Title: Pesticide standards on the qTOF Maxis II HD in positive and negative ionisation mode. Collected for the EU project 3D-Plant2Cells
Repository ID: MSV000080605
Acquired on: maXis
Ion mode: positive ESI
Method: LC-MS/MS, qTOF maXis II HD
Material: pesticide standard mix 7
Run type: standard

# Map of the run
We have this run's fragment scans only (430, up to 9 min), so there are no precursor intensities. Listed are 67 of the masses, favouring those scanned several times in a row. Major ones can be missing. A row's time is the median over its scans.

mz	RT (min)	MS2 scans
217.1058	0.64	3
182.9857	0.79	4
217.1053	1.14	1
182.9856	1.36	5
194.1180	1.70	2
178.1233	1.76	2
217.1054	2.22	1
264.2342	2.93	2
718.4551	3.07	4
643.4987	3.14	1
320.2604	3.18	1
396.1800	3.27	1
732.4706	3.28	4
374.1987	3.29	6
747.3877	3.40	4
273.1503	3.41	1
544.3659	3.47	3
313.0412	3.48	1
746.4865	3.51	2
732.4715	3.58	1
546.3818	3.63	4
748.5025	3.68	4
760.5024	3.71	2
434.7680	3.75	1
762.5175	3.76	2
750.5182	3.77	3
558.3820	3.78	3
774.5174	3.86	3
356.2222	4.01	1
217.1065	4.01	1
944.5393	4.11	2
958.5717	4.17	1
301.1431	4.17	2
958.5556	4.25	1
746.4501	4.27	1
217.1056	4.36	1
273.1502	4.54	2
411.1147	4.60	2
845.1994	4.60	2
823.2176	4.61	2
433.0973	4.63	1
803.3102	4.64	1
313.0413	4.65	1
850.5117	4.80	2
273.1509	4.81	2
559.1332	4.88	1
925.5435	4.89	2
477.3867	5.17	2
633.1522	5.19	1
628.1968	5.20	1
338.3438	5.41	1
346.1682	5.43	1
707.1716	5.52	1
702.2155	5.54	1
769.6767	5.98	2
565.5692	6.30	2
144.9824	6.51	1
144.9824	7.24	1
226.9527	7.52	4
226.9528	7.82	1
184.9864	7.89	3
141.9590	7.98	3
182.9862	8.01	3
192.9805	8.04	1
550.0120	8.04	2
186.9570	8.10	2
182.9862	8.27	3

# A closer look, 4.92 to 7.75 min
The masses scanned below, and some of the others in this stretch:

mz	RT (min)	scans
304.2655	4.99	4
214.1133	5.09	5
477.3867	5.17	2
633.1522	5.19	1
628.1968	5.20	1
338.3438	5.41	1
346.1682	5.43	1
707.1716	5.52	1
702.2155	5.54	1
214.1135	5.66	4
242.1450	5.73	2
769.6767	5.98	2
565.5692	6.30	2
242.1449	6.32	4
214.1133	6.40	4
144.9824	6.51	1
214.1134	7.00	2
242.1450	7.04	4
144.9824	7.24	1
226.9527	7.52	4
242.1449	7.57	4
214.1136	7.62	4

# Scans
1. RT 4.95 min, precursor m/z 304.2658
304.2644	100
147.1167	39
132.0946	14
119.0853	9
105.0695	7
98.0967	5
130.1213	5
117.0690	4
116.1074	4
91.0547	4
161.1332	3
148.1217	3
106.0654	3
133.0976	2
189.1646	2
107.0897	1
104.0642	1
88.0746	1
Best structure, with high confidence: Fenpropimorph, CC(Cc1ccc(C(C)(C)C)cc1)CN1CC(C)OC(C)C1 (C20H33NO, [M+H]+). Estimated probability 1.00.
Peak assignments:
91.0547 = C7H7+ benzyl/tropylium
98.0967 = C6H12N+
105.0695 = C8H9+ (C12H25NO lost)
106.0654 = C7H8N+ (C13H26O lost)
116.1074 = C6H14NO+ from *N1CC(C)OC(C)C1
119.0853 = C9H11+ (C11H23NO lost)
132.0946 = C10H12+•
147.1167 = C11H15+ from *Cc1ccc(C(C)(C)C)cc1
161.1332 = C12H17+ (C8H17NO lost)
189.1646 = C14H21+ from *CC(C)Cc1ccc(C(C)(C)C)cc1
304.2644 = C20H34NO+ precursor
Chance of each structure for C20H33NO [M+H]+:
Fenpropimorph, CC(Cc1ccc(C(C)(C)C)cc1)CN1CC(C)OC(C)C1 (1.00)
something else (0.00)

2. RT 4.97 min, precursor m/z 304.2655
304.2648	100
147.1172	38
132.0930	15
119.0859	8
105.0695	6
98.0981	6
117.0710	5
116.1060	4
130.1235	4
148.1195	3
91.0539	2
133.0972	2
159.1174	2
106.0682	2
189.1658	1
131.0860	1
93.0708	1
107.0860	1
Best structure, with high confidence: Fenpropimorph, CC(Cc1ccc(C(C)(C)C)cc1)CN1CC(C)OC(C)C1 (C20H33NO, [M+H]+). Estimated probability 1.00.
Peak assignments:
91.0539 = C7H7+ benzyl/tropylium
105.0695 = C8H9+ (C12H25NO lost)
117.0710 = C9H9+ (C11H25NO lost)
119.0859 = C9H11+ (C11H23NO lost)
130.1235 = C7H16NO+ from *CN1CC(C)OC(C)C1
132.0930 = C10H12+•
147.1172 = C11H15+ from *Cc1ccc(C(C)(C)C)cc1
159.1174 = C12H15+ (C8H19NO lost)
304.2648 = C20H34NO+ precursor
Chance of each structure for C20H33NO [M+H]+:
Fenpropimorph, CC(Cc1ccc(C(C)(C)C)cc1)CN1CC(C)OC(C)C1 (1.00)
something else (0.00)

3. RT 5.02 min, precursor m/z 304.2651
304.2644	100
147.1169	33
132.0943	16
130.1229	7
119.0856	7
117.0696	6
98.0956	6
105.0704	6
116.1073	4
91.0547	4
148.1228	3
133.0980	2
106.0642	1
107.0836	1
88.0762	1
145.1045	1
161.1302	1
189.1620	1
Best structure, with high confidence: Fenpropimorph, CC(Cc1ccc(C(C)(C)C)cc1)CN1CC(C)OC(C)C1 (C20H33NO, [M+H]+). Estimated probability 1.00.
Peak assignments:
91.0547 = C7H7+ benzyl/tropylium
105.0704 = C8H9+ (C12H25NO lost)
116.1073 = C6H14NO+ from *N1CC(C)OC(C)C1
117.0696 = C9H9+ (C11H25NO lost)
119.0856 = C9H11+ (C11H23NO lost)
130.1229 = C7H16NO+ from *CN1CC(C)OC(C)C1
132.0943 = C10H12+•
147.1169 = C11H15+ from *Cc1ccc(C(C)(C)C)cc1
304.2644 = C20H34NO+ precursor
Chance of each structure for C20H33NO [M+H]+:
Fenpropimorph, CC(Cc1ccc(C(C)(C)C)cc1)CN1CC(C)OC(C)C1 (1.00)
something else (0.00)

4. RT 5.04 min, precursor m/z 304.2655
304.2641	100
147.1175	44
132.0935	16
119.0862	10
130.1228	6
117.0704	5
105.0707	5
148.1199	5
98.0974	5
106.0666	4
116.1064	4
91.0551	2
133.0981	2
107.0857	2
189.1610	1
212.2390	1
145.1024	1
Best structure, with high confidence: Fenpropimorph, CC(Cc1ccc(C(C)(C)C)cc1)CN1CC(C)OC(C)C1 (C20H33NO, [M+H]+). Estimated probability 1.00.
Peak assignments:
91.0551 = C7H7+ benzyl/tropylium
98.0974 = C6H12N+
105.0707 = C8H9+ (C12H25NO lost)
116.1064 = C6H14NO+ from *N1CC(C)OC(C)C1
117.0704 = C9H9+ (C11H25NO lost)
119.0862 = C9H11+ (C11H23NO lost)
130.1228 = C7H16NO+ from *CN1CC(C)OC(C)C1
132.0935 = C10H12+•
147.1175 = C11H15+ from *Cc1ccc(C(C)(C)C)cc1
304.2641 = C20H34NO+ precursor
Chance of each structure for C20H33NO [M+H]+:
Fenpropimorph, CC(Cc1ccc(C(C)(C)C)cc1)CN1CC(C)OC(C)C1 (1.00)
something else (0.00)

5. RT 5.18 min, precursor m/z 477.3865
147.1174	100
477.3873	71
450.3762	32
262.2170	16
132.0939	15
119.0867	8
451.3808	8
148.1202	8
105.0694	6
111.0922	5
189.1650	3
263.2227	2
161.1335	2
Tentative composition C32H49N2O+. Estimated probability 0.88. Likely class: Benzene and substituted derivatives.
Peak assignments:
105.0694 = C8H9+
111.0922 = C6H11N2+
119.0867 = C9H11+
132.0939 = C10H12+•
147.1174 = C11H15+
262.2170 = C17H28NO+
450.3762 = C31H48NO+ (HCN lost)
477.3873 = C32H49N2O+ precursor

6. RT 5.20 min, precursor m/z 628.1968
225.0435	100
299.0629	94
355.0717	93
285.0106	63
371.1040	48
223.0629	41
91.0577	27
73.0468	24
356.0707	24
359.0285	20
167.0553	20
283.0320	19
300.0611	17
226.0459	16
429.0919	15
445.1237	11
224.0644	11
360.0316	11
Likely siloxane background ion. Estimated probability 0.95.

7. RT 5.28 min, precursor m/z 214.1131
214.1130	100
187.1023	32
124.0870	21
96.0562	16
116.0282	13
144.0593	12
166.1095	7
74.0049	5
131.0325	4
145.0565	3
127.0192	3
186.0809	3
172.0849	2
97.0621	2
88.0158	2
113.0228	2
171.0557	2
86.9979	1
C8H15N5S, [M+H]+: Simetryn or an isomer (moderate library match). CCNc1nc(NCC)nc(SC)n1.
Peak assignments:
96.0562 = C4H6N3+ (C4H10N2S lost)
116.0282 = C3H6N3S+ (C5H10N2 lost)
124.0870 = C6H10N3+ (C2H6N2S lost)
144.0593 = C5H10N3S+ (C3H6N2 lost)
166.1095 = C7H12N5+ (CH4S lost)
186.0809 = C6H12N5S+ (C2H4 lost)
187.1023 = C7H15N4S+ (HCN lost)
214.1130 = C8H16N5S+ precursor

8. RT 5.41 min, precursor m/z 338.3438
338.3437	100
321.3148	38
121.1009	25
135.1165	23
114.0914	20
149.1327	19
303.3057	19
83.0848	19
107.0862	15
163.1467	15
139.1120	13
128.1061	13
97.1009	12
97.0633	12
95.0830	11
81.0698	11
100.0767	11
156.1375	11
Likely formula C22H43NO ([M+H]+, ion C22H44NO+). Estimated probability 0.94.
Peak assignments:
81.0698 = C6H9+
83.0848 = C6H11+
97.1009 = C7H13+
100.0767 = C5H10NO+
107.0862 = C8H11+
114.0914 = C6H12NO+
121.1009 = C9H13+
135.1165 = C10H15+
139.1120 = C9H15O+ (C13H29N lost)
149.1327 = C11H17+
303.3057 = C22H39+ (H2O + NH3 lost)
321.3148 = C22H41O+ (NH3 lost)
338.3437 = C22H44NO+ precursor

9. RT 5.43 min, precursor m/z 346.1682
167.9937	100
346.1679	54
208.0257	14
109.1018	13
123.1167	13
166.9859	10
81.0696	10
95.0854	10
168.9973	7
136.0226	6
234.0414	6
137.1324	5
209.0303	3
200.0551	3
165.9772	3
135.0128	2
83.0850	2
Tentative composition C19H24NO5+. This spectrum alone may not be enough to confirm it. Estimated probability 0.68.
Peak assignments:
81.0696 = C6H9+
95.0854 = C7H11+
109.1018 = C8H13+
123.1167 = C9H15+
137.1324 = C10H17+
234.0414 = C11H8NO5+ (C8H16 lost)
346.1679 = C19H24NO5+ precursor

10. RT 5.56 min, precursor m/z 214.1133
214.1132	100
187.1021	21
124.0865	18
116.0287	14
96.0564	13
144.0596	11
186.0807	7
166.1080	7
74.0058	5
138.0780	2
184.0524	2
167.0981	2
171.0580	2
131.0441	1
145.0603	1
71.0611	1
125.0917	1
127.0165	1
[M+H]+ of Simetryn (C8H15N5S); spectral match. S(C)c1nc(NCC)nc(NCC)n1 Regioisomers cannot be ruled out by MS2.
Peak assignments:
71.0611 = C3H7N2+ (C5H9N3S lost)
74.0058 = C2H4NS+ (C6H12N4 lost)
96.0564 = C4H6N3+ (C4H10N2S lost)
116.0287 = C3H6N3S+ (C5H10N2 lost)
124.0865 = C6H10N3+ (C2H6N2S lost)
138.0780 = C5H8N5+ (C3H8S lost)
144.0596 = C5H10N3S+ (C3H6N2 lost)
186.0807 = C6H12N5S+ (C2H4 lost)
187.1021 = C7H15N4S+ (HCN lost)
214.1132 = C8H16N5S+ precursor

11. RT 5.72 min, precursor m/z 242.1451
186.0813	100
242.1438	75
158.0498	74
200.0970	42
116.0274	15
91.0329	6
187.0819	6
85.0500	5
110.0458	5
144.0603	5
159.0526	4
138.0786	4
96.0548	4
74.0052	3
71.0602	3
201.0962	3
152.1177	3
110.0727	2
Tentatively Terbutryn, CCNc1nc(NC(C)(C)C)nc(SC)n1 (C10H19N5S, [M+H]+). Estimated probability 0.69.
Peak assignments:
91.0329 = C2H7N2S+ (C8H13N3 lost)
116.0274 = C3H6N3S+ (C7H14N2 lost)
144.0603 = C5H10N3S+ (C5H10N2 lost)
186.0813 = C6H12N5S+ (C4H8 lost)
200.0970 = C7H14N5S+ (C3H6 lost)
242.1438 = C10H20N5S+ precursor
Chance of each structure for C10H19N5S [M+H]+:
Terbutryn, CCNc1nc(NC(C)(C)C)nc(SC)n1 (0.69)
Prometryn, CSc1nc(NC(C)C)nc(NC(C)C)n1 (0.19)
something else (0.12)

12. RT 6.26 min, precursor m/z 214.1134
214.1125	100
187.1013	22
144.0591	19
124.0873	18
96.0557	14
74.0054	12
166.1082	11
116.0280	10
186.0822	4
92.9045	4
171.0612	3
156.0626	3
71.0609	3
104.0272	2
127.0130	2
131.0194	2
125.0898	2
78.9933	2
Tentative: Simetryn (C8H15N5S, [M+H]+), CCNc1nc(NCC)nc(SC)n1, or a close isomer.
Peak assignments:
71.0609 = C3H7N2+ (C5H9N3S lost)
74.0054 = C2H4NS+ (C6H12N4 lost)
96.0557 = C4H6N3+ (C4H10N2S lost)
116.0280 = C3H6N3S+ (C5H10N2 lost)
124.0873 = C6H10N3+ (C2H6N2S lost)
144.0591 = C5H10N3S+ (C3H6N2 lost)
166.1082 = C7H12N5+ (CH4S lost)
186.0822 = C6H12N5S+ (C2H4 lost)
187.1013 = C7H15N4S+ (HCN lost)
214.1125 = C8H16N5S+ precursor

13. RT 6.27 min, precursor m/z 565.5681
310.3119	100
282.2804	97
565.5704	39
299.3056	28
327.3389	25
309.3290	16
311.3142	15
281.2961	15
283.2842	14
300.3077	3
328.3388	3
[M+H]+ of C36H72N2O2; probably N-[2-(hexadecanoylamino)ethyl]octadecanamide, CCCCCCCCCCCCCCCCCC(=O)NCCNC(=O)CCCCCCCCCCCCCCC or a near isomer. Estimated probability 0.73. Likely class: Fatty Acyls.
Peak assignments:
281.2961 = C18H37N2+
282.2804 = C18H36NO+
299.3056 = C18H39N2O+
310.3119 = C20H40NO+
327.3389 = C20H43N2O+
565.5704 = C36H73N2O2+ precursor

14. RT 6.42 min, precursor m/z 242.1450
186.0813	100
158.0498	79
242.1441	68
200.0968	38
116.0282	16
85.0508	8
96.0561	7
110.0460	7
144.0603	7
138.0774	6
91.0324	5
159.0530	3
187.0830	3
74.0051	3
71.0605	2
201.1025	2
Tentatively Terbutryn, CCNc1nc(NC(C)(C)C)nc(SC)n1 (C10H19N5S, [M+H]+). Estimated probability 0.69.
Peak assignments:
91.0324 = C2H7N2S+ (C8H13N3 lost)
96.0561 = C4H6N3+ (C6H14N2S lost)
116.0282 = C3H6N3S+ (C7H14N2 lost)
138.0774 = C5H8N5+ (C5H12S lost)
144.0603 = C5H10N3S+ (C5H10N2 lost)
186.0813 = C6H12N5S+ (C4H8 lost)
200.0968 = C7H14N5S+ (C3H6 lost)
242.1441 = C10H20N5S+ precursor
Chance of each structure for C10H19N5S [M+H]+:
Terbutryn, CCNc1nc(NC(C)(C)C)nc(SC)n1 (0.69)
Prometryn, CSc1nc(NC(C)C)nc(NC(C)C)n1 (0.19)
something else (0.12)

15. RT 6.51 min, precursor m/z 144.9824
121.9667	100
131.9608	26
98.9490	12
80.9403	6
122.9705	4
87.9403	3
Likely inorganic or metal-containing ion. Estimated probability 0.80.

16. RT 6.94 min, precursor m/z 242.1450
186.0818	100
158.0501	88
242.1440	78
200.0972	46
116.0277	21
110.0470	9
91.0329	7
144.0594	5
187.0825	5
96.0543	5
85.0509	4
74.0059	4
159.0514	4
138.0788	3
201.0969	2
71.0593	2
Tentatively Terbutryn, CCNc1nc(NC(C)(C)C)nc(SC)n1 (C10H19N5S, [M+H]+). Estimated probability 0.69.
Peak assignments:
91.0329 = C2H7N2S+ (C8H13N3 lost)
116.0277 = C3H6N3S+ (C7H14N2 lost)
144.0594 = C5H10N3S+ (C5H10N2 lost)
186.0818 = C6H12N5S+ (C4H8 lost)
200.0972 = C7H14N5S+ (C3H6 lost)
242.1440 = C10H20N5S+ precursor
Chance of each structure for C10H19N5S [M+H]+:
Terbutryn, CCNc1nc(NC(C)(C)C)nc(SC)n1 (0.69)
Prometryn, CSc1nc(NC(C)C)nc(NC(C)C)n1 (0.19)
something else (0.12)

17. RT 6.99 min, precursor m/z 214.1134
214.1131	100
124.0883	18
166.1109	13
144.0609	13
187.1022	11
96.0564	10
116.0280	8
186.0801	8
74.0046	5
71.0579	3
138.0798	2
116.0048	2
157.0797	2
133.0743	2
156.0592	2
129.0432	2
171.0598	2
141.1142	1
Ion formula C8H16N5S+; adduct and structure open. This scan alone may not settle the call.

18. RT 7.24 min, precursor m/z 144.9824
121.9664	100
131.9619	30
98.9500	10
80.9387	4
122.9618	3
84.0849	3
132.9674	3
Likely inorganic or metal-containing ion. Estimated probability 0.80.

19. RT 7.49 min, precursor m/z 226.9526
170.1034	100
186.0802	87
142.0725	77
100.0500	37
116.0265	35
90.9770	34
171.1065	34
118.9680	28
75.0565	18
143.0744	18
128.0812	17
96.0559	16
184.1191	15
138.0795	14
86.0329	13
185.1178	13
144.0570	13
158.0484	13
Unknown.

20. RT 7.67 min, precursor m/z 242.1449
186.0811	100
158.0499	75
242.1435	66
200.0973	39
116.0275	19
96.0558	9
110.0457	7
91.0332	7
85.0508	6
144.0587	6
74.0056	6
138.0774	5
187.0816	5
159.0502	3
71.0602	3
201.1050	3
Tentatively Terbutryn, CCNc1nc(NC(C)(C)C)nc(SC)n1 (C10H19N5S, [M+H]+). Estimated probability 0.69. Likely class: Triazines.
Peak assignments:
74.0056 = C2H4NS+ (C8H16N4 lost)
91.0332 = C2H7N2S+ (C8H13N3 lost)
96.0558 = C4H6N3+ (C6H14N2S lost)
116.0275 = C3H6N3S+ (C7H14N2 lost)
138.0774 = C5H8N5+ (C5H12S lost)
144.0587 = C5H10N3S+ (C5H10N2 lost)
186.0811 = C6H12N5S+ (C4H8 lost)
200.0973 = C7H14N5S+ (C3H6 lost)
242.1435 = C10H20N5S+ precursor
Chance of each structure for C10H19N5S [M+H]+:
Terbutryn, CCNc1nc(NC(C)(C)C)nc(SC)n1 (0.69)
Prometryn, CSc1nc(NC(C)C)nc(NC(C)C)n1 (0.19)
something else (0.12)

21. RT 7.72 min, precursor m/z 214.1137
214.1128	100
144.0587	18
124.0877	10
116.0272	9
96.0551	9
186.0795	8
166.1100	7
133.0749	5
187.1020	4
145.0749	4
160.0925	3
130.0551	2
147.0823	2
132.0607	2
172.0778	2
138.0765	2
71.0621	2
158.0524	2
Precursor loses HCN to 187.1020, CH4S to 166.1100. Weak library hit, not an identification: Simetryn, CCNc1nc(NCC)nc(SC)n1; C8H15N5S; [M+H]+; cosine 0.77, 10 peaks.

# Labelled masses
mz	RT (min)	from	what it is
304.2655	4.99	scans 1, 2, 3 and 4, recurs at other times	Fenpropimorph, C20H33NO [M+H]+ (perhaps background, or a peak's tail)
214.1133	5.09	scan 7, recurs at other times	tentatively Simetryn or an isomer, C8H15N5S [M+H]+ (perhaps background, or a peak's tail)
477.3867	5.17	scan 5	tentatively C32H49N2O+
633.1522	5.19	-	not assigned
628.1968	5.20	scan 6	probably a siloxane background ion
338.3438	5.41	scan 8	probably C22H43NO [M+H]+
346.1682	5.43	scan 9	tentatively C19H24NO5+
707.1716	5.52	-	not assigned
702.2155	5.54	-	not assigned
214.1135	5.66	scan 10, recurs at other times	putatively Simetryn, C8H15N5S [M+H]+ (perhaps background, or a peak's tail)
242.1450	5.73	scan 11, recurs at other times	tentatively Terbutryn, C10H19N5S [M+H]+ (perhaps background, or a peak's tail)
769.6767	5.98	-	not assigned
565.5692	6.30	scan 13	likely N-[2-(hexadecanoylamino)ethyl]octadecanamide or an isomer, C36H72N2O2 [M+H]+, usually a lab contaminant
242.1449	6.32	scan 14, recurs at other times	tentatively Terbutryn, C10H19N5S [M+H]+ (perhaps background, or a peak's tail)
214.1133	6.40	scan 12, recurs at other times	tentatively Simetryn or an isomer, C8H15N5S [M+H]+ (perhaps background, or a peak's tail)
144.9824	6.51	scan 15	probably an inorganic or metal-containing ion
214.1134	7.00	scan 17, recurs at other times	probably C8H16N5S+ (perhaps background, or a peak's tail)
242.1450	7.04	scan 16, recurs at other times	tentatively Terbutryn, C10H19N5S [M+H]+ (perhaps background, or a peak's tail)
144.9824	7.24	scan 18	probably an inorganic or metal-containing ion
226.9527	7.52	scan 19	not assigned
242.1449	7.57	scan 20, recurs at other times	tentatively Terbutryn, C10H19N5S [M+H]+ (perhaps background, or a peak's tail)
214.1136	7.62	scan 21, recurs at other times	not assigned (perhaps background, or a peak's tail)